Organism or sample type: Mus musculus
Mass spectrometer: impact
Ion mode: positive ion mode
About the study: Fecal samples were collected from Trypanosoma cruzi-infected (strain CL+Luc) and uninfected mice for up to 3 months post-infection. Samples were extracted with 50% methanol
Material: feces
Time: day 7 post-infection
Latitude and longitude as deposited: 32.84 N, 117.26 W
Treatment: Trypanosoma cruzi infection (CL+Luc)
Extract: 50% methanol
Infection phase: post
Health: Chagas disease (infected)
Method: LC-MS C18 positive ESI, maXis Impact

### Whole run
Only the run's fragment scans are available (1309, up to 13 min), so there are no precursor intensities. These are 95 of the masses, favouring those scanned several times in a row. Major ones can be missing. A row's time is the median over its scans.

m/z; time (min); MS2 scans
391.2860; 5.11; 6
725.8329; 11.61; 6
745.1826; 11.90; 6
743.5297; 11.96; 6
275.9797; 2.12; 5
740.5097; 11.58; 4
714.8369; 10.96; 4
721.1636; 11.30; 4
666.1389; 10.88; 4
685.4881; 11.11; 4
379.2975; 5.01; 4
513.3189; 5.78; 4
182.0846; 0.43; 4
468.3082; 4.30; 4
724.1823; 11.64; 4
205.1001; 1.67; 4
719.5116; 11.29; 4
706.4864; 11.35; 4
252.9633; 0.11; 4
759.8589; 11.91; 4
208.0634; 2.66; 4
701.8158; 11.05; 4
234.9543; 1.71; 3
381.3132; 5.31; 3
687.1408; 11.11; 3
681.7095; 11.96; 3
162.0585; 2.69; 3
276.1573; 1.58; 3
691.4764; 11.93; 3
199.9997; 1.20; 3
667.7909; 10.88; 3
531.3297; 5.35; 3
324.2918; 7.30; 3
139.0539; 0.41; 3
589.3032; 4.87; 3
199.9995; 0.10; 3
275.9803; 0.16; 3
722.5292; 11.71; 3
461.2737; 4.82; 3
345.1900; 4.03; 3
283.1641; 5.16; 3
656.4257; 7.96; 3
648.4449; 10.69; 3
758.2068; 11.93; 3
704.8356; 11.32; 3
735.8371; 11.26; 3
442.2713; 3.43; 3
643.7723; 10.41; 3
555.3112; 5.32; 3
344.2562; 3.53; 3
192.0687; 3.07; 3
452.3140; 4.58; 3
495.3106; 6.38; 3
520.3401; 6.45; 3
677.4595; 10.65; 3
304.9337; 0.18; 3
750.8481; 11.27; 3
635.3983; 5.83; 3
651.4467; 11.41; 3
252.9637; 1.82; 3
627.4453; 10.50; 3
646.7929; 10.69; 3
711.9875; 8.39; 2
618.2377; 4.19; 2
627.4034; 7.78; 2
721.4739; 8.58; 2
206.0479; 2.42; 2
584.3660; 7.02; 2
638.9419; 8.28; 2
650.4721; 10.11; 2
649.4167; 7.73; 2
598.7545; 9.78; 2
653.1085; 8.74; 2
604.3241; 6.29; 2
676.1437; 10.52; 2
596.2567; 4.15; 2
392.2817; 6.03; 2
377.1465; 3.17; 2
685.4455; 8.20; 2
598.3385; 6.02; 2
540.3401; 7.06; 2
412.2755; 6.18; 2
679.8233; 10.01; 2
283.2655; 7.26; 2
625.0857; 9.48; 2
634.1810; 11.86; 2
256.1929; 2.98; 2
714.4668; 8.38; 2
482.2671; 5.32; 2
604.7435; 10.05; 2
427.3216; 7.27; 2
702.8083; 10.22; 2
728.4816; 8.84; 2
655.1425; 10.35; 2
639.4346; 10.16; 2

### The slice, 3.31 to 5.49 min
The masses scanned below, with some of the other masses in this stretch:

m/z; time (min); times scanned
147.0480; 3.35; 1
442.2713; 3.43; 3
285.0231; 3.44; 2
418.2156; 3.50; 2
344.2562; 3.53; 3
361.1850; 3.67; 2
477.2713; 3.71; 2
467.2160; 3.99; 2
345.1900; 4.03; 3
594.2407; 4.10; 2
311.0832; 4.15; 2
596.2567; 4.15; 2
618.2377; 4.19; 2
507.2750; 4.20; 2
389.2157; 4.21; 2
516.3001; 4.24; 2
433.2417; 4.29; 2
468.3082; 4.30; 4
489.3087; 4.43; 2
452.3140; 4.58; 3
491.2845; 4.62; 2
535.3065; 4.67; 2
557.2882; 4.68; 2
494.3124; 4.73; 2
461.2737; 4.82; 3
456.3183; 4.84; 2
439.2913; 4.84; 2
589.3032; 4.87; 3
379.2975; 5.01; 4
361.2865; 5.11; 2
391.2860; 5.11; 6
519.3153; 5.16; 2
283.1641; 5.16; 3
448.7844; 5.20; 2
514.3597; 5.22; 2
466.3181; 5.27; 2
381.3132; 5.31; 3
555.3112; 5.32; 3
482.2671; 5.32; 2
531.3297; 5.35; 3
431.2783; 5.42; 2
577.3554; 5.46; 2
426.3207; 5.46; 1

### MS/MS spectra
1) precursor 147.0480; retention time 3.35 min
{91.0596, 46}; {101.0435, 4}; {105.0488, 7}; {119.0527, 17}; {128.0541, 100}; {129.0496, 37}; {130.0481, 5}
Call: Ion formula probably C6H11O2S+. Another ion of the same compound would help confirm this. Some main peaks are unassigned, so the spectrum may be mixed.

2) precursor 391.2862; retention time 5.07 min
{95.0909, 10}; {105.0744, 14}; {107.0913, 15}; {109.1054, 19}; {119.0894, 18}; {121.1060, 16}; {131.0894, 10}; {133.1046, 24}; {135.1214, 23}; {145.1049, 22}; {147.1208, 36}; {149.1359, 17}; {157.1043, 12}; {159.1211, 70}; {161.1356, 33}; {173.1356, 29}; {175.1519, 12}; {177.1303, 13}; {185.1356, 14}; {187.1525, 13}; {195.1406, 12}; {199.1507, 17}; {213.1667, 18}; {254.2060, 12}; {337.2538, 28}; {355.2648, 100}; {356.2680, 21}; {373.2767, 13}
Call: Composition C24H39O4+; not identified further. A better scan would help confirm this. Some main peaks are unassigned, so the spectrum may be mixed.

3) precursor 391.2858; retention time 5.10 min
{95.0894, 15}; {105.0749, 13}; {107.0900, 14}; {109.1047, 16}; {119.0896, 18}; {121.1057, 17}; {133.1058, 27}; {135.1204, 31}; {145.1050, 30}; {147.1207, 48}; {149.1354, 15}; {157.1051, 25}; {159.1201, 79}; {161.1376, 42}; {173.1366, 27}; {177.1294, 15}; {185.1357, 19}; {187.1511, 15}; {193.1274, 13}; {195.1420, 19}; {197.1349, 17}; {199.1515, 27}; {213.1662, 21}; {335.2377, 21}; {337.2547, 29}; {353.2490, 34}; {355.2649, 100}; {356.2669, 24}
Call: Composition C24H39O4+; not identified further. A better scan would help confirm this. Some main peaks are unassigned, so the spectrum may be mixed.

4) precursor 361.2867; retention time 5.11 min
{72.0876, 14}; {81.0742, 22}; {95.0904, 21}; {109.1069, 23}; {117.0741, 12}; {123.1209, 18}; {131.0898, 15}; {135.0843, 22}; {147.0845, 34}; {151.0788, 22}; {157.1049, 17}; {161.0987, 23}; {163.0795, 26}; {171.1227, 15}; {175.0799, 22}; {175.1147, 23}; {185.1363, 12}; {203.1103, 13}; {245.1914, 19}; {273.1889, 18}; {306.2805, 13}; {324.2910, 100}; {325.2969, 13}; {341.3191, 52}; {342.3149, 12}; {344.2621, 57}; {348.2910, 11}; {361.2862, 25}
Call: Composition C22H37N2O2+; not identified further. A better scan would help confirm this. Some main peaks are unassigned, so the spectrum may be mixed.

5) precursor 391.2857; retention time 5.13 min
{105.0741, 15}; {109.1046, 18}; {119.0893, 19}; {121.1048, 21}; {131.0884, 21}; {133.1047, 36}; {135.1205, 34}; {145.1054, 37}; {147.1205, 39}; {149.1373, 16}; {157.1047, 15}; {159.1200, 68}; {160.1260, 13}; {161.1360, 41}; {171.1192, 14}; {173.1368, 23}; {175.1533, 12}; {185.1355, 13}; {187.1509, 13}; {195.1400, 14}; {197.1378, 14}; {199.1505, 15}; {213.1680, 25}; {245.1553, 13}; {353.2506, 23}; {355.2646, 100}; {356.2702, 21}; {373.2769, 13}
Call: Composition C24H39O4+; not identified further. A better scan would help confirm this. Some main peaks are unassigned, so the spectrum may be mixed.

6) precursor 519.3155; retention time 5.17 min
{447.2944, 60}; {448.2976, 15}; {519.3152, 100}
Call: C24H48NaO10+; most likely C24H48O10 as [M+Na]+. No structure assigned.
Chance of each structure for C24H48O10 [M+Na]+: CC(O)COC(C)COC(C)COC(C)COC(C)COC(C)COC(C)COCCC(=O)O 0.22 | CC(O)COC(C)COC(C)COC(C)COC(C)COC(C)COC(C)COC(C)C(=O)O (in silico) 0.04 | CCCCCCCOCCOCCOCCOCCOCCOCCOCCOCCC(=O)O 0.03 | CC(CO)OCC(C)OCC(C)OCC(C)OCC(C)OCC(C)OCC(C)OCCC(=O)O (in silico) 0.03 | something else 0.68

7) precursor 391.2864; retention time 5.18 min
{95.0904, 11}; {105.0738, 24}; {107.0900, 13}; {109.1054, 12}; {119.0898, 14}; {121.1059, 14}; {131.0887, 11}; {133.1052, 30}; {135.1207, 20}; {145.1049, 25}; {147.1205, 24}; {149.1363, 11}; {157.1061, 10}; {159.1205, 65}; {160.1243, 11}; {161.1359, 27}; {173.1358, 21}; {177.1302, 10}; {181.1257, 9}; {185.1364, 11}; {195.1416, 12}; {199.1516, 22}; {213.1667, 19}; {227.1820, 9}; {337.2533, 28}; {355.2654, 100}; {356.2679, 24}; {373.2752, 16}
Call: Composition C24H39O4+; not identified further. A better scan would help confirm this. Some main peaks are unassigned, so the spectrum may be mixed.

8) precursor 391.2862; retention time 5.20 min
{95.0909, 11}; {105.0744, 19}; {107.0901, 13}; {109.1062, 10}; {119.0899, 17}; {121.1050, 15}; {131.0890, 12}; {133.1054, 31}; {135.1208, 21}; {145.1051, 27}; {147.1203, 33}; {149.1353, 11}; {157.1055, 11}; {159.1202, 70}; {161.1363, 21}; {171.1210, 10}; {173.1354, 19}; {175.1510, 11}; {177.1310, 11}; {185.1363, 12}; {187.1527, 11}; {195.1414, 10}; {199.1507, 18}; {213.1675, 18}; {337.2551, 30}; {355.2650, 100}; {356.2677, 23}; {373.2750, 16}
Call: Composition C24H39O4+; not identified further. A better scan would help confirm this. Some main peaks are unassigned, so the spectrum may be mixed.

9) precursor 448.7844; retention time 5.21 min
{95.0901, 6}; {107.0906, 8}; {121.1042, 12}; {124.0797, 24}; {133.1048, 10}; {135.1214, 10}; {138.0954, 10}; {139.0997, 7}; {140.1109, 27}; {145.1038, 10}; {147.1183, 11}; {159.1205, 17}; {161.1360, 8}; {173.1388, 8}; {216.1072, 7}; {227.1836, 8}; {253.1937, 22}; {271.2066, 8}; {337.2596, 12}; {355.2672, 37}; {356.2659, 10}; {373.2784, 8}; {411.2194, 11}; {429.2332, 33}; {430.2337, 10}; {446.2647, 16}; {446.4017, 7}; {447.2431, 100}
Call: Unknown.

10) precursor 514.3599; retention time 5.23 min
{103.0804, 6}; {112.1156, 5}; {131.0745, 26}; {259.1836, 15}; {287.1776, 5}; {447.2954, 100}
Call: Appears at about the same time as scan 6, and the two masses fit one molecule, C24H48O10, as [M+Na]+ there and [M+NH4]+ here. That would make the ion C24H52NO10+.
Peak formulas, by exact mass: 447.2954 C23H43O8+

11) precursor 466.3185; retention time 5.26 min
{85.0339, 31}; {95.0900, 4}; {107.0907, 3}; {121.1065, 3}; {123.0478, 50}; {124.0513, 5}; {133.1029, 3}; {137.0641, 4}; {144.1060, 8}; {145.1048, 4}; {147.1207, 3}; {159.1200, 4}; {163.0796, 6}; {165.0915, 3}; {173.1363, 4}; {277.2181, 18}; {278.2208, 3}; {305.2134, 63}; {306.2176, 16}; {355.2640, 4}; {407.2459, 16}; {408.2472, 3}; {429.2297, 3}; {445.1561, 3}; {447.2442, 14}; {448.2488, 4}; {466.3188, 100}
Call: Composition C26H44NO6+; not identified further.

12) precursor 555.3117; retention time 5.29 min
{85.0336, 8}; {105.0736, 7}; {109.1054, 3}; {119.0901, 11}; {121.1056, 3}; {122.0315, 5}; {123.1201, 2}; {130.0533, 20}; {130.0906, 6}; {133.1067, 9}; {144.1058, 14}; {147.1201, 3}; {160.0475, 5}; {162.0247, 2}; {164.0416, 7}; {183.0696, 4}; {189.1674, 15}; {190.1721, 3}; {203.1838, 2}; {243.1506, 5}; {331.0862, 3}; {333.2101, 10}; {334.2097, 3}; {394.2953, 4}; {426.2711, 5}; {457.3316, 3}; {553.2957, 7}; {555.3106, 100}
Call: Neutral losses: H3PO4 to 457.3316, C5H7NO3 to 426.2711.

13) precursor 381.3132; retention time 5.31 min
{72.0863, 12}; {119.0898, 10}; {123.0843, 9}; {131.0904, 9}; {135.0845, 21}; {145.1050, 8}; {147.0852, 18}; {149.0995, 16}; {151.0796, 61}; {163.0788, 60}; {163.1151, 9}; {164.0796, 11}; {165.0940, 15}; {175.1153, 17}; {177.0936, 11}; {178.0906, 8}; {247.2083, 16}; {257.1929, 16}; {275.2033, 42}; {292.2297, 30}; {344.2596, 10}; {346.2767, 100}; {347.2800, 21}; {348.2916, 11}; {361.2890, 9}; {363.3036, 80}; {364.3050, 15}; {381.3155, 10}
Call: Ion formula probably C22H41N2O3+. A better scan would help confirm this. Some main peaks are unassigned, so the spectrum may be mixed.

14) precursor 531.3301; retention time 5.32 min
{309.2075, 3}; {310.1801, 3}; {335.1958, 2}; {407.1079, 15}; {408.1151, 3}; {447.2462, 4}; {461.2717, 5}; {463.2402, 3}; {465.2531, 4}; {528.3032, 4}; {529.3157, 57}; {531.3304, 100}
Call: Tentative formulas, best first: C26H47N2O9+, score 0.18.

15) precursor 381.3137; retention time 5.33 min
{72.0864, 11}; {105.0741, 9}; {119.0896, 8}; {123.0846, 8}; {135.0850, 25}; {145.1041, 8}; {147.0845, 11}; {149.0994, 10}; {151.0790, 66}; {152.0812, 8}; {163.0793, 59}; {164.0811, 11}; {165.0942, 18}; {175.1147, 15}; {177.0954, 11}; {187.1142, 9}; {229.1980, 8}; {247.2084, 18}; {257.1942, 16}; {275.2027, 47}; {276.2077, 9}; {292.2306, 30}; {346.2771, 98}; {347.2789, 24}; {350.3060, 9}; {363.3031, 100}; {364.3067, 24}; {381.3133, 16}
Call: Ion formula probably C22H41N2O3+. A better scan would help confirm this.

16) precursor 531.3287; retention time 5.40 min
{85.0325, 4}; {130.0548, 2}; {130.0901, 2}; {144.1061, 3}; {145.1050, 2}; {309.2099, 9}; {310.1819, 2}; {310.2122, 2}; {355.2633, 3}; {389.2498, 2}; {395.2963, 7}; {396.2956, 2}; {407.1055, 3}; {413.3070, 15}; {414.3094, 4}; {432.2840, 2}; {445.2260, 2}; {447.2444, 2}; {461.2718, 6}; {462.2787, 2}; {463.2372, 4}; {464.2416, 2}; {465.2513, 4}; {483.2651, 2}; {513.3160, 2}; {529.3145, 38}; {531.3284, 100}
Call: Ion formula probably C29H48NaO7+.

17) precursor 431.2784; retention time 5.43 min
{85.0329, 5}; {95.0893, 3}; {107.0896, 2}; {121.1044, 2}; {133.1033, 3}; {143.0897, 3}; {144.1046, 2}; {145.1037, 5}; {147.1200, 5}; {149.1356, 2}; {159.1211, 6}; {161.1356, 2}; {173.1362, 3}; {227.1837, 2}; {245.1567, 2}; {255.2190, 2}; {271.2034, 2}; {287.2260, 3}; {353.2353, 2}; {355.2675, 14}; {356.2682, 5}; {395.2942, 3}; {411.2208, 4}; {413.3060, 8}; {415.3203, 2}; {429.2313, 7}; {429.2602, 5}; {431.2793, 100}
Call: Ion formula probably C24H40NaO5+.

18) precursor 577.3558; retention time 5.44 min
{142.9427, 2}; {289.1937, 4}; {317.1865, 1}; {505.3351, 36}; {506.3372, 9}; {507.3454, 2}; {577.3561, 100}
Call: C27H54NaO11+; most likely C27H54O11 as [M+Na]+. No structure assigned. Another ion of the same compound would help confirm this.
Peak formulas, by exact mass: 505.3351 C24H50NaO9+ | 577.3561 C27H54NaO11+ precursor

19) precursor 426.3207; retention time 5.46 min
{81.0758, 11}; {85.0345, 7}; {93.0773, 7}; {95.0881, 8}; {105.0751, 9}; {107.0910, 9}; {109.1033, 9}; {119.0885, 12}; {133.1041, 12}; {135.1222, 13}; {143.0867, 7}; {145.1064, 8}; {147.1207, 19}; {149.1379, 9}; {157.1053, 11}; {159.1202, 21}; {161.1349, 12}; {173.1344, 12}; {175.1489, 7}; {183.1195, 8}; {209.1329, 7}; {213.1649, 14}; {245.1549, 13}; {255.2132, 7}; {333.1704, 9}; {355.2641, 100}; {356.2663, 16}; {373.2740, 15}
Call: [M+NH4]+ of C24H40O5; a weak lead is cholic acid, CC(CCC(=O)O)C1CCC2C3C(O)CC4CC(O)CCC4(C)C3CC(O)C12C or something close to it.
Peak formulas, by exact mass: 109.1033 C8H13+ | 143.0867 C11H11+ | 161.1349 C12H17+ | 173.1344 C13H17+ | 183.1195 C14H15+ | 209.1329 C16H17+ | 213.1649 C16H21+ | 355.2641 C24H35O2+ | 373.2740 C24H37O3+

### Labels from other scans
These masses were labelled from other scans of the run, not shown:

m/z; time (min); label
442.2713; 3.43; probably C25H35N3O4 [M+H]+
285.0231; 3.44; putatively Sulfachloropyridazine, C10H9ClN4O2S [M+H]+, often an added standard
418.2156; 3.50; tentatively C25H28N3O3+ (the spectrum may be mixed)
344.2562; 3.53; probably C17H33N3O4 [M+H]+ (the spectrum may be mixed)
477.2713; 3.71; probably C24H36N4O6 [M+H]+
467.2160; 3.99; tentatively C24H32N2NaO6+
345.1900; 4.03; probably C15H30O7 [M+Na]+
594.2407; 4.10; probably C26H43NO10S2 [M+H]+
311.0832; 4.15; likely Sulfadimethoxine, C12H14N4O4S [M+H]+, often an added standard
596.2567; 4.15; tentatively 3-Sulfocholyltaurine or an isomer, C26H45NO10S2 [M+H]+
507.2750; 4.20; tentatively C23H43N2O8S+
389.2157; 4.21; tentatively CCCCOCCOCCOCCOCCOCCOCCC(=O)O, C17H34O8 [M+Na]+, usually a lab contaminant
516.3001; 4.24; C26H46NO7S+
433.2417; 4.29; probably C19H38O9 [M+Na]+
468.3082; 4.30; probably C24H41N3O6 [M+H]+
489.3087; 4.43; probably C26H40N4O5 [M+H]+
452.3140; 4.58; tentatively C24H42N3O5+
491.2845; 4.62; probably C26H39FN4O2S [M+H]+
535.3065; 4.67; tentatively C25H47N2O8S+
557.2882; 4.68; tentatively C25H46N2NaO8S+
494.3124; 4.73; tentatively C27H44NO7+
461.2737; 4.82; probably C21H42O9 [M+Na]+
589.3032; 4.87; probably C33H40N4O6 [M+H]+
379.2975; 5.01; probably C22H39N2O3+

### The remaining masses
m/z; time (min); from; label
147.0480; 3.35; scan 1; tentatively C6H11O2S+ (the spectrum may be mixed)
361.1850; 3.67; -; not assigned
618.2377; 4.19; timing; probably [M+Na]+ of the molecule that gives 596.2567 (tentatively 3-Sulfocholyltaurine or an isomer)
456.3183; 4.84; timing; probably [M+NH4]+ of the molecule that gives 461.2737 (C21H42O9)
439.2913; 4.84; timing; probably [M+H]+ of the molecule that gives 461.2737 (C21H42O9)
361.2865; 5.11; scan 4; probably C22H37N2O2+ (the spectrum may be mixed)
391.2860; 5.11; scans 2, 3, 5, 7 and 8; probably C24H39O4+ (the spectrum may be mixed)
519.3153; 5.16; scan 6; probably C24H48O10 [M+Na]+
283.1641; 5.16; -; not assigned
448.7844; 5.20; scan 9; not assigned
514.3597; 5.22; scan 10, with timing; probably [M+NH4]+ of the molecule that gives 519.3153 (C24H48O10)
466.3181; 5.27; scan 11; probably C26H44NO6+
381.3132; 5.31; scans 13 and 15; tentatively C22H41N2O3+ (the spectrum may be mixed)
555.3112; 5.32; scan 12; not assigned
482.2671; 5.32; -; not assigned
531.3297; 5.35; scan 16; tentatively C29H48NaO7+
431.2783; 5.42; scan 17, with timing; probably [M+Na]+ of the molecule that gives 426.3207 (tentatively cholic acid or an isomer)
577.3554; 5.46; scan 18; probably C27H54O11 [M+Na]+
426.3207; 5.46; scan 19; tentatively cholic acid or an isomer, C24H40O5 [M+NH4]+

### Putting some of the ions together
- At 4.15 min, 2 masses probably come from one molecule, tentatively 3-Sulfocholyltaurine or an isomer (C26H45NO10S2): 596.2567 [M+H]+ and 618.2377 [M+Na]+.
- At 4.82 min, 3 masses probably come from one molecule, C21H42O9: 461.2737 [M+Na]+, 439.2913 [M+H]+ and 456.3183 [M+NH4]+.
- At 5.16 min, 2 masses probably come from one molecule, C24H48O10: 519.3153 [M+Na]+ and 514.3597 [M+NH4]+.
- At 5.46 min, 2 masses probably come from one molecule, tentatively cholic acid or an isomer (C24H40O5): 426.3207 [M+NH4]+ and 431.2783 [M+Na]+.